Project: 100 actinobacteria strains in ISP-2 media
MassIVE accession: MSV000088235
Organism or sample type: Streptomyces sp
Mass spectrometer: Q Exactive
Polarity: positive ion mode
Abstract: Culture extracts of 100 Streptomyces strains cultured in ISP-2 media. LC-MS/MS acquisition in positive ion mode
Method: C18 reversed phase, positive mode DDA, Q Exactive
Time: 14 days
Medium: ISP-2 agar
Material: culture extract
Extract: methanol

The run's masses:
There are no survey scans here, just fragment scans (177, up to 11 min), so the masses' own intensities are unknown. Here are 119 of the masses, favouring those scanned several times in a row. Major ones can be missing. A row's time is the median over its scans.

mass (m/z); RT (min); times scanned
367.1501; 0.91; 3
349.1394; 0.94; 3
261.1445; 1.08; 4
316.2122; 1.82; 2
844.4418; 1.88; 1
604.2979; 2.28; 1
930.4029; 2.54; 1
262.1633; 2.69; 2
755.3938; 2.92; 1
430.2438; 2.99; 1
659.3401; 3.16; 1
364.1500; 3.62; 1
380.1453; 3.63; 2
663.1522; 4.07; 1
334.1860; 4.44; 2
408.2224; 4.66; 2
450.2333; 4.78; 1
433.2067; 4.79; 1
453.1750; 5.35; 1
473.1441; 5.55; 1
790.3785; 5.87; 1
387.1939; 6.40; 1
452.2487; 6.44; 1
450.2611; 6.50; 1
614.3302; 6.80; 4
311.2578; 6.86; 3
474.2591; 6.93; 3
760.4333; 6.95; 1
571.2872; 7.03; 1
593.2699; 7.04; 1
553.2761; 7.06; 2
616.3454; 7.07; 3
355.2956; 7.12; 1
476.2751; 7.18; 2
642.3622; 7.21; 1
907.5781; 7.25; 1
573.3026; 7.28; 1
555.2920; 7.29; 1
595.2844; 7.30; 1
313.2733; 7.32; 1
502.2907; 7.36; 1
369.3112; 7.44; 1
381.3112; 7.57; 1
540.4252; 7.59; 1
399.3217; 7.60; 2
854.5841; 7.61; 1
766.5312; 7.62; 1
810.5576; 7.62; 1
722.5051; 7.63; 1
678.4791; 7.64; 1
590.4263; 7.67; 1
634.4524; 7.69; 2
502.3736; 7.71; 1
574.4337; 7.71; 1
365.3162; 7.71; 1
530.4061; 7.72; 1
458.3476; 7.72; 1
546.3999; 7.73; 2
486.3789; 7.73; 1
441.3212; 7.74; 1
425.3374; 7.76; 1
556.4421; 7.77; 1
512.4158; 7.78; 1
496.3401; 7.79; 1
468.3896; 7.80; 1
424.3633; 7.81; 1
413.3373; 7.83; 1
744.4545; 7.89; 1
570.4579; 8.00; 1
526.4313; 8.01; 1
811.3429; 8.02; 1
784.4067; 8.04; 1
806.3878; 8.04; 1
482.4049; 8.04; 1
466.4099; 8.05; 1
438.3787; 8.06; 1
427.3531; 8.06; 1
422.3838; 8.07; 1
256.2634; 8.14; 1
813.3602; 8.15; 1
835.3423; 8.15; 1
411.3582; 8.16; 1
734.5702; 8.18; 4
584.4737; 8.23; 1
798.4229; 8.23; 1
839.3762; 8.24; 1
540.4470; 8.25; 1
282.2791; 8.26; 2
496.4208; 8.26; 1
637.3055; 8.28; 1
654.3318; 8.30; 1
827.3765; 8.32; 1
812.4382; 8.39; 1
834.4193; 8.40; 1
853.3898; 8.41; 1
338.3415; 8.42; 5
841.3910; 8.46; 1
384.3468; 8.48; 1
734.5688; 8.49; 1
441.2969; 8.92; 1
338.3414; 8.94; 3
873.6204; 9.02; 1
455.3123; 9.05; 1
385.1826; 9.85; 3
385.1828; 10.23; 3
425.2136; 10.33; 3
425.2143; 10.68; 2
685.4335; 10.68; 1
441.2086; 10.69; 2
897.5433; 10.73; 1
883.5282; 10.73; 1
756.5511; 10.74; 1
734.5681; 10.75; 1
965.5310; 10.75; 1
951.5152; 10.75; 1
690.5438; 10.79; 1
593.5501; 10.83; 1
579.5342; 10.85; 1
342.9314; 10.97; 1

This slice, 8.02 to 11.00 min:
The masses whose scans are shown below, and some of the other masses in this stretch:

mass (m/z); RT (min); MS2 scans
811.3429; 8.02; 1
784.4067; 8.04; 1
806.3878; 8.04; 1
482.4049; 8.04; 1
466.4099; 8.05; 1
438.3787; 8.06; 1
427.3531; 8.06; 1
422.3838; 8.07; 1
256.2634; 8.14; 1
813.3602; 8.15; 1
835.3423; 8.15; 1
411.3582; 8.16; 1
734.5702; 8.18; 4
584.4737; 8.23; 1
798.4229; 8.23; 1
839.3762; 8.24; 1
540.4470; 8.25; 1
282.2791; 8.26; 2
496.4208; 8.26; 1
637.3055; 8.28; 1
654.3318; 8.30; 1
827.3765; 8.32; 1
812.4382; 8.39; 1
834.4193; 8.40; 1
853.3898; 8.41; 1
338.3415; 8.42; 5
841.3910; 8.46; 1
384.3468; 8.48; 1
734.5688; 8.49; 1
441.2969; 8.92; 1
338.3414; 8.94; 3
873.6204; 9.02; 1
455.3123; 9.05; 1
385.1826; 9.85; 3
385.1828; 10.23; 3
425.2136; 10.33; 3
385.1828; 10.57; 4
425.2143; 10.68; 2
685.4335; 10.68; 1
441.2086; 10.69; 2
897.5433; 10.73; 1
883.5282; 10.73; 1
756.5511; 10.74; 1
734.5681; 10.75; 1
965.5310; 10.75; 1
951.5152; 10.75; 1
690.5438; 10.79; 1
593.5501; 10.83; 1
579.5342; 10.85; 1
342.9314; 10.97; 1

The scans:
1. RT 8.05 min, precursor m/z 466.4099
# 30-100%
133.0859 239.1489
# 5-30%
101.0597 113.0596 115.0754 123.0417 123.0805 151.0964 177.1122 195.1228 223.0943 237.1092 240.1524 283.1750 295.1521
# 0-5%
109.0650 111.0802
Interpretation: Tentative composition C25H56NO6+.
Candidates for C25H52O6 [M+NH4]+, with the chance of each:
  CCCCCCCCCCCCCCCOCCOCCOCCOCCOCCO 0.22
  CCCCCCCCCCCCCC(C)OCCOCCOCCOCCOCCO (in silico) 0.03
  something else 0.75
Peak assignments:
  m/z 101.0597 C5H9O2+
  m/z 109.0650 C7H9O+
  m/z 111.0802 C7H11O+
  m/z 113.0596 C6H9O2+
  m/z 115.0754 C6H11O2+
  m/z 123.0805 C8H11O+
  m/z 151.0964 C6H15O4+
  m/z 195.1228 C8H19O5+
  m/z 239.1489 C10H23O6+

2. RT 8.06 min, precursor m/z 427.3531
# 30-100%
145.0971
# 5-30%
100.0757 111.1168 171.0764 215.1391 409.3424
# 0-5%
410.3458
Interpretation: C24H47N2O4+; most likely C24H46N2O4 as [M+H]+. No structure assigned.
Peak assignments:
  m/z 100.0757 C5H10NO+
  m/z 111.1168 C8H15+
  m/z 145.0971 C6H13N2O2+
  m/z 171.0764 C7H11N2O3+
  m/z 215.1391 C10H19N2O3+
  m/z 409.3424 C24H45N2O3+

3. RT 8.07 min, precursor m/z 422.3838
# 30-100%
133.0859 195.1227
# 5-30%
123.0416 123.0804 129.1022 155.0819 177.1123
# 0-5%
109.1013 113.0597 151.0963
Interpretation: C23H52NO5+; most likely C23H48O5 as [M+NH4]+. No structure assigned.
Candidates for C23H48O5 [M+NH4]+, with the chance of each:
  2-[2-[2-(2-pentadecoxyethoxy)ethoxy]ethoxy]ethanol, CCCCCCCCCCCCCCCOCCOCCOCCOCCO 0.48
  something else 0.52
Peak assignments:
  m/z 109.1013 C8H13+
  m/z 113.0597 C6H9O2+
  m/z 123.0804 C8H11O+
  m/z 151.0963 C6H15O4+
  m/z 195.1227 C8H19O5+

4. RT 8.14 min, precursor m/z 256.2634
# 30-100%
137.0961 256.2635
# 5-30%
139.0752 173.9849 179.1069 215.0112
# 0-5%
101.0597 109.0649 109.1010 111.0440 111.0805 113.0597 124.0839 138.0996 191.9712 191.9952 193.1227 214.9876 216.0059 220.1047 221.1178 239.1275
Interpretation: No confident formula. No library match.

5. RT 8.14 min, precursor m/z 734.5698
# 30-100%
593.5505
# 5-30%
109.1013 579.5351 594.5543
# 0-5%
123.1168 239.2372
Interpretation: Lipid: PE 35:0 (C40H80NO8P, [M+H]+).
Peak assignments:
  m/z 109.1013 C8H13+
  m/z 123.1168 C9H15+
  m/z 239.2372 C16H31O+
  m/z 579.5351 C37H71O4+
  m/z 593.5505 C38H73O4+

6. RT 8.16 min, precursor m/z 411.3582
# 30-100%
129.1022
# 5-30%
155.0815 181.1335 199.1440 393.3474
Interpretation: C24H47N2O3+; most likely C24H46N2O3 as [M+H]+. No structure assigned. Likely class: Carboxylic acids and derivatives.
Candidates for C24H46N2O3 [M+H]+, with the chance of each:
  CCCCCCCCCCCCCCCC(O)CC(=O)NC1CCCCNC1=O (in silico) 0.17
  something else 0.83
Peak assignments:
  m/z 129.1022 C6H13N2O+
  m/z 155.0815 C7H11N2O2+
  m/z 181.1335 C10H17N2O+
  m/z 199.1440 C10H19N2O2+
  m/z 393.3474 C24H45N2O2+

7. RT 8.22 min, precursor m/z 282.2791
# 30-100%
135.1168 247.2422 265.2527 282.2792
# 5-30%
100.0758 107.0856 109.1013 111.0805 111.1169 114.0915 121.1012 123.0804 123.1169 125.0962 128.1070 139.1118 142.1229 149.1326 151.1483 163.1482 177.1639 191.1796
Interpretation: Tentatively the lipid FA 18:1 amide (C18H35NO, [M+H]+).
Peak assignments:
  m/z 100.0758 C5H10NO+
  m/z 107.0856 C8H11+
  m/z 109.1013 C8H13+
  m/z 111.0805 C7H11O+
  m/z 111.1169 C8H15+
  m/z 114.0915 C6H12NO+
  m/z 121.1012 C9H13+
  m/z 123.0804 C8H11O+
  m/z 123.1169 C9H15+
  m/z 125.0962 C8H13O+
  m/z 128.1070 C7H14NO+
  m/z 135.1168 C10H15+
  m/z 139.1118 C9H15O+
  m/z 142.1229 C8H16NO+
  m/z 149.1326 C11H17+
  m/z 151.1483 C11H19+
  m/z 247.2422 C18H31+
  m/z 265.2527 C18H33O+
  m/z 282.2792 C18H36NO+ precursor

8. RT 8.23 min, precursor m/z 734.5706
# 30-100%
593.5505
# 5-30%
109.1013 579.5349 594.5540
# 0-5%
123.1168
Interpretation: [M+H]+ of PE 35:0, C40H80NO8P (rule-based lipid annotation).
Peak assignments:
  m/z 109.1013 C8H13+
  m/z 123.1168 C9H15+
  m/z 579.5349 C37H71O4+
  m/z 593.5505 C38H73O4+

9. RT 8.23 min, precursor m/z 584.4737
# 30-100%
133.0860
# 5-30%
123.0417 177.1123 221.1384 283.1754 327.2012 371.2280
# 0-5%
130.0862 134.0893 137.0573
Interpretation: Tentative composition C30H66NO9+.
Candidates for C30H62O9 [M+NH4]+, with the chance of each:
  CCCCCCCCCCCCCCOCCOCCOCCOCCOCCOCCOCCOCCO 0.47
  something else 0.53
Peak assignments:
  m/z 133.0860 C6H13O3+
  m/z 177.1123 C8H17O4+
  m/z 221.1384 C10H21O5+
  m/z 283.1754 C12H27O7+
  m/z 327.2012 C14H31O8+
  m/z 371.2280 C16H35O9+

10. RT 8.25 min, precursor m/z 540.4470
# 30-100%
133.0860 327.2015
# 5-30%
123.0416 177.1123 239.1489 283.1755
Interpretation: Tentatively CCCCCCCCCCCCCCOCCOCCOCCOCCOCCOCCOCCO or a related isomer (C28H58O8, [M+NH4]+). Likely class: Organooxygen compounds.
Peak assignments:
  m/z 239.1489 C10H23O6+
  m/z 283.1755 C12H27O7+
  m/z 327.2015 C14H31O8+

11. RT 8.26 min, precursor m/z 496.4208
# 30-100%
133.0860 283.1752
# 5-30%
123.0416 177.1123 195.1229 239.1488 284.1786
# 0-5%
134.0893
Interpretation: Tentatively 3,6,9,12,15,18-Hexaoxadotriacontan-1-ol, CCCCCCCCCCCCCCOCCOCCOCCOCCOCCOCCO or a related isomer (C26H54O7, [M+NH4]+).
Candidates for C26H54O7 [M+NH4]+, with the chance of each:
  3,6,9,12,15,18-Hexaoxadotriacontan-1-ol, CCCCCCCCCCCCCCOCCOCCOCCOCCOCCOCCO 0.43
  CCCCCCCCCCCCC(C)OCCOCCOCCOCCOCCOCCO (in silico) 0.07
  something else 0.50
Peak assignments:
  m/z 195.1229 C8H19O5+
  m/z 239.1488 C10H23O6+
  m/z 283.1752 C12H27O7+

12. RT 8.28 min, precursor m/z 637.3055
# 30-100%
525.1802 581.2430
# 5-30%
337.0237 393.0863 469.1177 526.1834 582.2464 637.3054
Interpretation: Losses from the precursor: C4H8 to 581.2430. Formula candidates: C27H50NaO15+ 0.12. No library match.

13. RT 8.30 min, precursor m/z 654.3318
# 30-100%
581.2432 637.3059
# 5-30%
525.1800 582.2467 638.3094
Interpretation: Tentative composition C33H54NO8P2+. This spectrum alone may not be enough to confirm it.
Candidates for C33H50O8P2 [M+NH4]+, with the chance of each:
  CC(C)(C)c1ccc(OP2(=O)OCC3(CO2)COP(=O)(Oc2ccc(C(C)(C)C)cc2C(C)(C)C)OC3)c(C(C)(C)C)c1 0.30
  something else 0.70
Peak assignments:
  m/z 525.1800 C25H35O8P2+
  m/z 581.2432 C29H43O8P2+
  m/z 637.3059 C33H51O8P2+

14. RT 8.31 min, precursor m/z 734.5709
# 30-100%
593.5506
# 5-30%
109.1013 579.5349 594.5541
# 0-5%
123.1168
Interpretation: Fragments are those of a phosphatidylethanolamine. Mass fits PE 35:0, C40H80NO8P, as [M+H]+.
Peak assignments:
  m/z 109.1013 C8H13+
  m/z 123.1168 C9H15+
  m/z 579.5349 C37H71O4+
  m/z 593.5506 C38H73O4+

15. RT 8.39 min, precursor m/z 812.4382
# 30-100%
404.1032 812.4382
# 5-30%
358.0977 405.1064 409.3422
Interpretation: Tentative composition C40H63N5NaO11+. This ion alone may not settle the call.

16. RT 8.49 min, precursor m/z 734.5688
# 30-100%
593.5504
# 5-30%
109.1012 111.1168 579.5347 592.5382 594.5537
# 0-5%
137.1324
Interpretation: Lipid: PE 35:0 (C40H80NO8P, [M+H]+).
Peak assignments:
  m/z 109.1012 C8H13+
  m/z 111.1168 C8H15+
  m/z 137.1324 C10H17+
  m/z 579.5347 C37H71O4+
  m/z 593.5504 C38H73O4+

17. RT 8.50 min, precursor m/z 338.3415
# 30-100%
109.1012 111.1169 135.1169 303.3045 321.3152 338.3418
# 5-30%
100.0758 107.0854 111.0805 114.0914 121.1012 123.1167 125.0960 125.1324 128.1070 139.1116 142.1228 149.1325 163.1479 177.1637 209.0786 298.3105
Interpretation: Level 3: C22H43NO | [M+H]+ | FA 22:1 amide or isomer. The chain is known only by its carbons and double bonds.
Peak assignments:
  m/z 109.1012 C8H13+
  m/z 111.1169 C8H15+
  m/z 114.0914 C6H12NO+
  m/z 121.1012 C9H13+
  m/z 123.1167 C9H15+
  m/z 125.1324 C9H17+
  m/z 128.1070 C7H14NO+
  m/z 135.1169 C10H15+
  m/z 139.1116 C9H15O+
  m/z 142.1228 C8H16NO+
  m/z 149.1325 C11H17+
  m/z 163.1479 C12H19+
  m/z 177.1637 C13H21+
  m/z 303.3045 C22H39+
  m/z 321.3152 C22H41O+
  m/z 338.3418 C22H44NO+ precursor

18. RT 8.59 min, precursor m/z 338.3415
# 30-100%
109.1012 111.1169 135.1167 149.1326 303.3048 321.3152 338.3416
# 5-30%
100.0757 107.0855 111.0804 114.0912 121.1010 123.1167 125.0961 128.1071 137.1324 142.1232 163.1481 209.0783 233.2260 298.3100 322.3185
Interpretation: [M+H]+ of C22H43NO. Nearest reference: FA 22:1 amide; the fit is partial.
Peak assignments:
  m/z 100.0757 C5H10NO+
  m/z 107.0855 C8H11+
  m/z 109.1012 C8H13+
  m/z 111.1169 C8H15+
  m/z 114.0912 C6H12NO+
  m/z 121.1010 C9H13+
  m/z 123.1167 C9H15+
  m/z 125.0961 C8H13O+
  m/z 128.1071 C7H14NO+
  m/z 135.1167 C10H15+
  m/z 137.1324 C10H17+
  m/z 142.1232 C8H16NO+
  m/z 149.1326 C11H17+
  m/z 163.1481 C12H19+
  m/z 303.3048 C22H39+
  m/z 321.3152 C22H41O+
  m/z 338.3416 C22H44NO+ precursor

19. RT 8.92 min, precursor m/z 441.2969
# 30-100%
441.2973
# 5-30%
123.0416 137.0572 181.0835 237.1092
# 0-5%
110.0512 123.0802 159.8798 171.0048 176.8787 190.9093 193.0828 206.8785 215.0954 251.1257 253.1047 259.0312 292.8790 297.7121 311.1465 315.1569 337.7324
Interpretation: Tentative composition C26H42NaO4+.
Candidates for C26H42O4 [M+Na]+, with the chance of each:
  Diisononyl phthalate, CC(C)CCCCCCOC(=O)c1ccccc1C(=O)OCCCCCCC(C)C 0.39
  something else 0.61
Peak assignments:
  m/z 123.0416 C5H8NaO2+
  m/z 123.0802 C8H11O+
  m/z 137.0572 C6H10NaO2+
  m/z 181.0835 C8H14NaO3+
  m/z 193.0828 C9H14NaO3+
  m/z 237.1092 C11H18NaO4+
  m/z 251.1257 C12H20NaO4+
  m/z 315.1569 C17H24NaO4+
  m/z 441.2973 C26H42NaO4+ precursor

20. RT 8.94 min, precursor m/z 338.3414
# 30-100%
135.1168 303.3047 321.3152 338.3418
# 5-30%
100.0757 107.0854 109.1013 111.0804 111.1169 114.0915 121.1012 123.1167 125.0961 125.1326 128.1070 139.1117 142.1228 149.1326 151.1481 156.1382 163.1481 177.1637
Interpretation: Lipid FA 22:1 amide (C22H43NO, [M+H]+), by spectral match. The chain is known only by its carbons and double bonds.
Peak assignments:
  m/z 109.1013 C8H13+
  m/z 111.1169 C8H15+
  m/z 114.0915 C6H12NO+
  m/z 121.1012 C9H13+
  m/z 123.1167 C9H15+
  m/z 125.1326 C9H17+
  m/z 128.1070 C7H14NO+
  m/z 135.1168 C10H15+
  m/z 139.1117 C9H15O+
  m/z 142.1228 C8H16NO+
  m/z 149.1326 C11H17+
  m/z 151.1481 C11H19+
  m/z 156.1382 C9H18NO+
  m/z 163.1481 C12H19+
  m/z 177.1637 C13H21+
  m/z 303.3047 C22H39+
  m/z 321.3152 C22H41O+
  m/z 338.3418 C22H44NO+ precursor

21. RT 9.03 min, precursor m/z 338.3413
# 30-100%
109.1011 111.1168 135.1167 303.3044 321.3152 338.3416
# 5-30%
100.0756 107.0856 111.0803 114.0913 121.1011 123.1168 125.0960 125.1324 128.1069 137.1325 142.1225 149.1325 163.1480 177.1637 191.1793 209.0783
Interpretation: C22H43NO, [M+H]+: FA 22:1 amide or an isomer (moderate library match). The chain is known only by its carbons and double bonds.
Peak assignments:
  m/z 109.1011 C8H13+
  m/z 111.1168 C8H15+
  m/z 114.0913 C6H12NO+
  m/z 121.1011 C9H13+
  m/z 123.1168 C9H15+
  m/z 125.1324 C9H17+
  m/z 128.1069 C7H14NO+
  m/z 135.1167 C10H15+
  m/z 137.1325 C10H17+
  m/z 142.1225 C8H16NO+
  m/z 149.1325 C11H17+
  m/z 163.1480 C12H19+
  m/z 177.1637 C13H21+
  m/z 303.3044 C22H39+
  m/z 321.3152 C22H41O+
  m/z 338.3416 C22H44NO+ precursor

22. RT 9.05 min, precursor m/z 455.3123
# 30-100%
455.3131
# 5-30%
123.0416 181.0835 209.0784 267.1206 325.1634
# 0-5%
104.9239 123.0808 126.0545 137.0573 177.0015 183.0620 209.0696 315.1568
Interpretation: Tentative composition C27H44NaO4+. A better scan would help confirm this.
Peak assignments:
  m/z 123.0416 C5H8NaO2+
  m/z 123.0808 C8H11O+
  m/z 137.0573 C6H10NaO2+
  m/z 181.0835 C8H14NaO3+
  m/z 183.0620 C7H12NaO4+
  m/z 209.0784 C9H14NaO4+
  m/z 315.1568 C17H24NaO4+
  m/z 455.3131 C27H44NaO4+ precursor

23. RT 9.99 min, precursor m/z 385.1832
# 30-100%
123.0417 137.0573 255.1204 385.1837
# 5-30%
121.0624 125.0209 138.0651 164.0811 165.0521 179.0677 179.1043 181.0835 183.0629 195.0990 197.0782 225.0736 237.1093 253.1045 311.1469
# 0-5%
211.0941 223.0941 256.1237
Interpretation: Tentative composition C17H30NaO8+.
Peak assignments:
  m/z 121.0624 C6H10NaO+
  m/z 123.0417 C5H8NaO2+
  m/z 125.0209 C4H6NaO3+
  m/z 137.0573 C6H10NaO2+
  m/z 165.0521 C7H10NaO3+
  m/z 179.0677 C8H12NaO3+
  m/z 179.1043 C9H16NaO2+
  m/z 181.0835 C8H14NaO3+
  m/z 183.0629 C7H12NaO4+
  m/z 195.0990 C9H16NaO3+
  m/z 197.0782 C8H14NaO4+
  m/z 211.0941 C9H16NaO4+
  m/z 223.0941 C10H16NaO4+
  m/z 225.0736 C9H14NaO5+
  m/z 237.1093 C11H18NaO4+
  m/z 253.1045 C11H18NaO5+
  m/z 255.1204 C11H20NaO5+
  m/z 311.1469 C14H24NaO6+
  m/z 385.1837 C17H30NaO8+ precursor

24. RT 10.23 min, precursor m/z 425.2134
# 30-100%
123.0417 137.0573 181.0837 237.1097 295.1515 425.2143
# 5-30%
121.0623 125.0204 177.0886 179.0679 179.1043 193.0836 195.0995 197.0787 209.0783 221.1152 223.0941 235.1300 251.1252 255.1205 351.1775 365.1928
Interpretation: C20H34NaO8+; most likely C20H34O8 as [M+Na]+. No structure assigned.
Peak assignments:
  m/z 121.0623 C6H10NaO+
  m/z 123.0417 C5H8NaO2+
  m/z 125.0204 C4H6NaO3+
  m/z 137.0573 C6H10NaO2+
  m/z 177.0886 C9H14NaO2+
  m/z 179.0679 C8H12NaO3+
  m/z 179.1043 C9H16NaO2+
  m/z 181.0837 C8H14NaO3+
  m/z 193.0836 C9H14NaO3+
  m/z 195.0995 C9H16NaO3+
  m/z 197.0787 C8H14NaO4+
  m/z 209.0783 C9H14NaO4+
  m/z 221.1152 C11H18NaO3+
  m/z 223.0941 C10H16NaO4+
  m/z 235.1300 C12H20NaO3+
  m/z 237.1097 C11H18NaO4+
  m/z 251.1252 C12H20NaO4+
  m/z 255.1205 C11H20NaO5+
  m/z 295.1515 C14H24NaO5+
  m/z 351.1775 C17H28NaO6+
  m/z 365.1928 C18H30NaO6+
  m/z 425.2143 C20H34NaO8+ precursor

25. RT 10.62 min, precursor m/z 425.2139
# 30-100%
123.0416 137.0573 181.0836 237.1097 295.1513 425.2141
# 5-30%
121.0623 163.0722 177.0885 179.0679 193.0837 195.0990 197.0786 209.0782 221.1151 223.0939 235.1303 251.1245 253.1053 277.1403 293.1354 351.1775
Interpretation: C20H34NaO8+; most likely C20H34O8 as [M+Na]+. No structure assigned.
Peak assignments:
  m/z 121.0623 C6H10NaO+
  m/z 123.0416 C5H8NaO2+
  m/z 137.0573 C6H10NaO2+
  m/z 163.0722 C8H12NaO2+
  m/z 177.0885 C9H14NaO2+
  m/z 179.0679 C8H12NaO3+
  m/z 181.0836 C8H14NaO3+
  m/z 193.0837 C9H14NaO3+
  m/z 195.0990 C9H16NaO3+
  m/z 197.0786 C8H14NaO4+
  m/z 209.0782 C9H14NaO4+
  m/z 221.1151 C11H18NaO3+
  m/z 223.0939 C10H16NaO4+
  m/z 235.1303 C12H20NaO3+
  m/z 237.1097 C11H18NaO4+
  m/z 251.1245 C12H20NaO4+
  m/z 253.1053 C11H18NaO5+
  m/z 277.1403 C14H22NaO4+
  m/z 293.1354 C14H22NaO5+
  m/z 295.1513 C14H24NaO5+
  m/z 351.1775 C17H28NaO6+
  m/z 425.2141 C20H34NaO8+ precursor

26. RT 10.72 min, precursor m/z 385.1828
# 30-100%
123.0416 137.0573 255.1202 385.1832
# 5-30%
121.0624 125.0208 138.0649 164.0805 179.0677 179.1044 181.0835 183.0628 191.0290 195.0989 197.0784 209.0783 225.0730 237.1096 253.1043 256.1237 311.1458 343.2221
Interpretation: Tentative composition C17H30NaO8+.
Peak assignments:
  m/z 121.0624 C6H10NaO+
  m/z 123.0416 C5H8NaO2+
  m/z 125.0208 C4H6NaO3+
  m/z 137.0573 C6H10NaO2+
  m/z 179.0677 C8H12NaO3+
  m/z 179.1044 C9H16NaO2+
  m/z 181.0835 C8H14NaO3+
  m/z 183.0628 C7H12NaO4+
  m/z 195.0989 C9H16NaO3+
  m/z 197.0784 C8H14NaO4+
  m/z 209.0783 C9H14NaO4+
  m/z 225.0730 C9H14NaO5+
  m/z 237.1096 C11H18NaO4+
  m/z 253.1043 C11H18NaO5+
  m/z 255.1202 C11H20NaO5+
  m/z 311.1458 C14H24NaO6+
  m/z 385.1832 C17H30NaO8+ precursor

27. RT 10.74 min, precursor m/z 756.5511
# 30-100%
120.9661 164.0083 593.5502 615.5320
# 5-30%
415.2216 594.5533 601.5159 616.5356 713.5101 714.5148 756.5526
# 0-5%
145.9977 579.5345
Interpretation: C40H80NNaO8P+; most likely C40H80NO8P as [M+Na]+. No structure assigned.
Peak assignments:
  m/z 145.9977 C2H6NNaO3P+
  m/z 164.0083 C2H8NNaO4P+
  m/z 415.2216 C19H37NaO6P+
  m/z 615.5320 C38H72NaO4+
  m/z 713.5101 C38H75NaO8P+
  m/z 756.5526 C40H80NNaO8P+ precursor

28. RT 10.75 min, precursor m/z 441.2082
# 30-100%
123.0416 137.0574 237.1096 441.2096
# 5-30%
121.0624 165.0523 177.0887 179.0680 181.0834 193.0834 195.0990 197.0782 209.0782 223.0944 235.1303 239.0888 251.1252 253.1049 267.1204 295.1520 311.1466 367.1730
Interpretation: C20H34NaO9+; most likely C20H34O9 as [M+Na]+. No structure assigned.
Peak assignments:
  m/z 121.0624 C6H10NaO+
  m/z 123.0416 C5H8NaO2+
  m/z 137.0574 C6H10NaO2+
  m/z 165.0523 C7H10NaO3+
  m/z 177.0887 C9H14NaO2+
  m/z 179.0680 C8H12NaO3+
  m/z 181.0834 C8H14NaO3+
  m/z 193.0834 C9H14NaO3+
  m/z 195.0990 C9H16NaO3+
  m/z 197.0782 C8H14NaO4+
  m/z 209.0782 C9H14NaO4+
  m/z 223.0944 C10H16NaO4+
  m/z 235.1303 C12H20NaO3+
  m/z 237.1096 C11H18NaO4+
  m/z 239.0888 C10H16NaO5+
  m/z 251.1252 C12H20NaO4+
  m/z 253.1049 C11H18NaO5+
  m/z 267.1204 C12H20NaO5+
  m/z 295.1520 C14H24NaO5+
  m/z 311.1466 C14H24NaO6+
  m/z 367.1730 C17H28NaO7+
  m/z 441.2096 C20H34NaO9+ precursor

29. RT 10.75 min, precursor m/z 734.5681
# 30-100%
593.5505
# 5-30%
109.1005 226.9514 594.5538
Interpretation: Appears at about the same time as scan 27, and together they fit one molecule, C40H80NO8P, as [M+Na]+ there and [M+H]+ here. phosphatidylethanolamine; PE 35:0; C40H80NO8P; [M+H]+.
Peak assignments:
  m/z 109.1005 C8H13+
  m/z 593.5505 C38H73O4+

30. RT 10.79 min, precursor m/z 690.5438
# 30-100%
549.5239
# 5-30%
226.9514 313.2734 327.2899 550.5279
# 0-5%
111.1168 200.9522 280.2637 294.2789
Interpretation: Composition C38H77NO7P+; not identified further.
Peak assignments:
  m/z 111.1168 C8H15+
  m/z 280.2637 C18H34NO+
  m/z 294.2789 C19H36NO+
  m/z 313.2734 C19H37O3+
  m/z 327.2899 C20H39O3+
  m/z 549.5239 C36H69O3+

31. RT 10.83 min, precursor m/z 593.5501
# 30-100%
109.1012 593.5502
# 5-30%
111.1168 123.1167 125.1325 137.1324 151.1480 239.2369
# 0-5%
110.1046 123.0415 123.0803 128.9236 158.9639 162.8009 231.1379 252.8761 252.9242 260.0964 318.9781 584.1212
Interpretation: Composition C38H73O4+; not identified further.
Peak assignments:
  m/z 109.1012 C8H13+
  m/z 111.1168 C8H15+
  m/z 123.0803 C8H11O+
  m/z 123.1167 C9H15+
  m/z 125.1325 C9H17+
  m/z 137.1324 C10H17+
  m/z 151.1480 C11H19+
  m/z 239.2369 C16H31O+
  m/z 593.5502 C38H73O4+ precursor

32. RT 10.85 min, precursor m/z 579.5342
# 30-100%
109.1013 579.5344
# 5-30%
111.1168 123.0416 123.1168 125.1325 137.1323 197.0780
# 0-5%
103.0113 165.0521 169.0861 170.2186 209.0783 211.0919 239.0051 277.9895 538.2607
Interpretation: Composition C37H71O4+; not identified further.
Peak assignments:
  m/z 109.1013 C8H13+
  m/z 111.1168 C8H15+
  m/z 123.1168 C9H15+
  m/z 125.1325 C9H17+
  m/z 137.1323 C10H17+
  m/z 169.0861 C9H13O3+
  m/z 579.5344 C37H71O4+ precursor

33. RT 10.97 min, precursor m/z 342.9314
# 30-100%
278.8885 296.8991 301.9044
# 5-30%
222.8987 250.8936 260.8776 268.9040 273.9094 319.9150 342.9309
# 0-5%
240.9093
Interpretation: Reads as inorganic or metal-containing ion.

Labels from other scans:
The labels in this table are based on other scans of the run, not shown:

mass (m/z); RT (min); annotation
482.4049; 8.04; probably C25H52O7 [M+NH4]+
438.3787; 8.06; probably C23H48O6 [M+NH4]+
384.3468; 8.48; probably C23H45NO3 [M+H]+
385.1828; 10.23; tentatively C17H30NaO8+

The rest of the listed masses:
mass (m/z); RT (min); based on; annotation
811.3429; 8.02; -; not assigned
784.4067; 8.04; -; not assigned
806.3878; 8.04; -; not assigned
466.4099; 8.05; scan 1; tentatively C25H56NO6+
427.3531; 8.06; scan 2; probably C24H46N2O4 [M+H]+
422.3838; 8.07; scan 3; probably C23H48O5 [M+NH4]+
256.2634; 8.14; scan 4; not assigned
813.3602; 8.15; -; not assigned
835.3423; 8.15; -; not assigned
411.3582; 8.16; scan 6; probably C24H46N2O3 [M+H]+
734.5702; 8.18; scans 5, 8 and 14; PE 35:0, C40H80NO8P [M+H]+
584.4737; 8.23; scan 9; tentatively C30H66NO9+
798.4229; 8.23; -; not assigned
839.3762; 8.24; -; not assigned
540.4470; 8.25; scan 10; tentatively CCCCCCCCCCCCCCOCCOCCOCCOCCOCCOCCOCCO or an isomer, C28H58O8 [M+NH4]+, usually a lab contaminant
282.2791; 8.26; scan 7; tentatively FA 18:1 amide, C18H35NO [M+H]+, usually a lab contaminant
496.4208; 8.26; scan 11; tentatively 3,6,9,12,15,18-Hexaoxadotriacontan-1-ol or an isomer, C26H54O7 [M+NH4]+, usually a lab contaminant
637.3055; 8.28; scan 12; not assigned
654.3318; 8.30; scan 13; tentatively C33H54NO8P2+
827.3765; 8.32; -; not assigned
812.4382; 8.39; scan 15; tentatively C40H63N5NaO11+
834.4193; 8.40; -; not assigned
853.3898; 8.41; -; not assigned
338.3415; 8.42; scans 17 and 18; tentatively FA 22:1 amide or an isomer, C22H43NO [M+H]+, usually a lab contaminant
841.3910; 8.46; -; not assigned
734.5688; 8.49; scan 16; PE 35:0, C40H80NO8P [M+H]+
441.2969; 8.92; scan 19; tentatively C26H42NaO4+
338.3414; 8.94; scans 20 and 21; putatively FA 22:1 amide, C22H43NO [M+H]+, usually a lab contaminant
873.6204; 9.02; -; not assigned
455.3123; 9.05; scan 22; tentatively C27H44NaO4+
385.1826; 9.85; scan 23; tentatively C17H30NaO8+
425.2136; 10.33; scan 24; probably C20H34O8 [M+Na]+
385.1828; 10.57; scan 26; tentatively C17H30NaO8+
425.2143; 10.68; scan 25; probably C20H34O8 [M+Na]+
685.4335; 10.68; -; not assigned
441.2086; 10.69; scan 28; probably C20H34O9 [M+Na]+
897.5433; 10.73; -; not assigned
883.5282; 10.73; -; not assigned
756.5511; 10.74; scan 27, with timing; probably [M+Na]+ of the molecule that gives 734.5681 (PE 35:0)
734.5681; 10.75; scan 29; PE 35:0, C40H80NO8P [M+H]+
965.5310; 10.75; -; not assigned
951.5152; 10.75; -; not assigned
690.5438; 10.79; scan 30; C38H77NO7P+
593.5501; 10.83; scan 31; C38H73O4+
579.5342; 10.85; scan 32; C37H71O4+
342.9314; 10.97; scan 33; probably an inorganic or metal-containing ion

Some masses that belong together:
- At 10.75 min, 2 masses probably come from one molecule, PE 35:0 (C40H80NO8P): 734.5681 [M+H]+ and 756.5511 [M+Na]+.